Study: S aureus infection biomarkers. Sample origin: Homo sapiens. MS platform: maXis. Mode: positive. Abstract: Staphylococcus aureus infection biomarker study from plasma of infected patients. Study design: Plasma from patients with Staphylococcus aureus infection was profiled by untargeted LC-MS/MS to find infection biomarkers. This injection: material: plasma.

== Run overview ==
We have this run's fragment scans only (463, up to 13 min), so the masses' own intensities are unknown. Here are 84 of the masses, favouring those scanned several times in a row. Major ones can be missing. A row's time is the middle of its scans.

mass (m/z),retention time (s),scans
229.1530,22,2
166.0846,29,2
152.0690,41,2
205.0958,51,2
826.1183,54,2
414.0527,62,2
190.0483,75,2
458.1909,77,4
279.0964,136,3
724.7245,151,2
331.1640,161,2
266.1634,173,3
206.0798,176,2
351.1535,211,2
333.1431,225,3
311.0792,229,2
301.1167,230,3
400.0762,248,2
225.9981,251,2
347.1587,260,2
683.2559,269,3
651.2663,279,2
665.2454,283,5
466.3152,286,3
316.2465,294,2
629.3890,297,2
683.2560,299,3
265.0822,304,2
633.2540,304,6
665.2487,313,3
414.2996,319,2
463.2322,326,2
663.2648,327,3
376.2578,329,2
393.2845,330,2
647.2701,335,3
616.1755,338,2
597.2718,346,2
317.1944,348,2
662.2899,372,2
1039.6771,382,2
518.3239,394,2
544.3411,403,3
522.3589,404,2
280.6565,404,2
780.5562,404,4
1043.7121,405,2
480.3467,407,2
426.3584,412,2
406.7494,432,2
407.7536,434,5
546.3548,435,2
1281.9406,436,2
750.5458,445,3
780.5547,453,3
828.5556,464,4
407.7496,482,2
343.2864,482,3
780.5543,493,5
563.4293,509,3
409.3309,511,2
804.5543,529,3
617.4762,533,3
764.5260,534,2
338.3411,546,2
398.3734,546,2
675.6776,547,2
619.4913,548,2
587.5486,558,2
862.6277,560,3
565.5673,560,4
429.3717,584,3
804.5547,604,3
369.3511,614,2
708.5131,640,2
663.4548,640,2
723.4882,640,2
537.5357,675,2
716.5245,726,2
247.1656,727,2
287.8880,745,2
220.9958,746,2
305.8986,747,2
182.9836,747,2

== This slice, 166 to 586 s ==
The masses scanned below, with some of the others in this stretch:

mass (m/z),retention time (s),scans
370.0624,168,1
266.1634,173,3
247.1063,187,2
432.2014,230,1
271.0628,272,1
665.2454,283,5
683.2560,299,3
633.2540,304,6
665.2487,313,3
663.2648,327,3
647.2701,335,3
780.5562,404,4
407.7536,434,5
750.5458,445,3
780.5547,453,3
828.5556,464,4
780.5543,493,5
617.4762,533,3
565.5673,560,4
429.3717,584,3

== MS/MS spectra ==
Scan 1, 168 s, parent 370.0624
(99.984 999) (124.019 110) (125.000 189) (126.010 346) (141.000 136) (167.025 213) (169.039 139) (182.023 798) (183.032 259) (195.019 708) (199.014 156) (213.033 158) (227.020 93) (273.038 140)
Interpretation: Tentative composition C13H16N5O4S2+.
Fragment ions: 183.032 C6H7N4OS+; 167.025 C7H7N2OS+; 141.000 C6H5O2S+; 126.010 C4H4N3S+; 124.019 C6H6NS+; 99.984 C3H2NOS+

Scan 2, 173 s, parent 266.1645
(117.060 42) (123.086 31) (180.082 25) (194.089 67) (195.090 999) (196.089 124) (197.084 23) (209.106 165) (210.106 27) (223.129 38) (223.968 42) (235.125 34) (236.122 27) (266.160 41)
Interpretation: Likely Mirtazapine, CN1CCN2c3ncccc3Cc3ccccc3C2C1 (C17H19N3, [M+H]+).
Possible structures for C17H19N3 [M+H]+ (probability): 0.75 Mirtazapine, CN1CCN2c3ncccc3Cc3ccccc3C2C1; 0.11 CC1CNCC2c3ccccc3Cc3ncccc3N12; 0.14 other
Fragment ions: 266.160 precursor; 209.106 C14H13N2+; 195.090 C13H11N2+

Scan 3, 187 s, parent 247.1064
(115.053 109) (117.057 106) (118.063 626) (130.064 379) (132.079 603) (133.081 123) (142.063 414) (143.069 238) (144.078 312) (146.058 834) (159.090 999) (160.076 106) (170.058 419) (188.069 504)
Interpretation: Tentative composition C13H15N2O3+. This ion alone may not settle the call.
Fragment ions: 188.069 C11H10NO2+; 170.058 C11H8NO+; 160.076 C10H10NO+; 159.090 C10H11N2+; 146.058 C9H8NO+; 143.069 C7H11O3+; 142.063 C10H8N+; 132.079 C9H10N+; 130.064 C9H8N+; 118.063 C8H8N+; 115.053 C9H7+

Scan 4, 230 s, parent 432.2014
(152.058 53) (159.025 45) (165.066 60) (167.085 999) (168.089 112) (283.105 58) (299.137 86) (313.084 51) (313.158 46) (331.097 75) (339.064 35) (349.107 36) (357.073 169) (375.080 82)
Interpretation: Tentative composition C23H30NO7+.
Fragment ions: 167.085 C13H11+

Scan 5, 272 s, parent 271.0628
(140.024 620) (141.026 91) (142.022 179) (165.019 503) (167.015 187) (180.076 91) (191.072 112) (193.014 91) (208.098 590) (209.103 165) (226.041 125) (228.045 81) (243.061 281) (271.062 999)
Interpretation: Ion C15H12ClN2O+, likely [M+H]+ of C15H11ClN2O; structure open.
Fragment ions: 271.062 precursor; 226.041 C14H9ClN+; 193.014 C9H6ClN2O+; 165.019 C8H6ClN2+; 140.024 C7H7ClN+

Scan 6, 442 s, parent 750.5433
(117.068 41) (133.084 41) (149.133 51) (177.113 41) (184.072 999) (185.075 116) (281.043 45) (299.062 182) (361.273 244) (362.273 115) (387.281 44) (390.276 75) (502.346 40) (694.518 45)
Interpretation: Tentative composition C43H77NO7P+.
Fragment ions: 694.518 C40H73NO6P+; 361.273 C23H37O3+; 149.133 C11H17+; 117.068 C9H9+

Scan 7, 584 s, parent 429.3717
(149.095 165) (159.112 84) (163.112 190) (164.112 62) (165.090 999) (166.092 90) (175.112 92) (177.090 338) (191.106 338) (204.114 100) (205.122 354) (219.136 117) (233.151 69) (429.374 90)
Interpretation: The ion is C29H49O2+. A better scan would help confirm this.
Fragment ions: 429.374 precursor; 233.151 C15H21O2+; 219.136 C14H19O2+; 205.122 C13H17O2+; 191.106 C12H15O2+; 177.090 C11H13O2+; 175.112 C12H15O+; 165.090 C10H13O2+; 163.112 C11H15O+; 149.095 C10H13O+

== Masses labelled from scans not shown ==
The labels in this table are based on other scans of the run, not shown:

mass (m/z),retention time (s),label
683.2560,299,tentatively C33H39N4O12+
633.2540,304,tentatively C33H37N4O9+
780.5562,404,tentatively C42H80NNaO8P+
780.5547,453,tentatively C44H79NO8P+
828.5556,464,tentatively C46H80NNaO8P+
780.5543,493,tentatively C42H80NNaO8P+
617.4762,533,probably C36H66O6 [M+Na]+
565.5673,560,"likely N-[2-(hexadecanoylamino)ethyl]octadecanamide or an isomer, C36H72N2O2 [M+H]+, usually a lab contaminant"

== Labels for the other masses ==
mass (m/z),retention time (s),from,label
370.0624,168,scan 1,tentatively C13H16N5O4S2+
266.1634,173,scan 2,"likely Mirtazapine, C17H19N3 [M+H]+"
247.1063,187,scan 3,tentatively C13H15N2O3+
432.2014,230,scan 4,tentatively C23H30NO7+
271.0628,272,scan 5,probably C15H11ClN2O [M+H]+
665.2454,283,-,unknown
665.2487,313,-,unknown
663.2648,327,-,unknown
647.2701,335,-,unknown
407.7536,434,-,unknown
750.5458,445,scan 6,tentatively C43H77NO7P+
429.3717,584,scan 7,probably C29H49O2+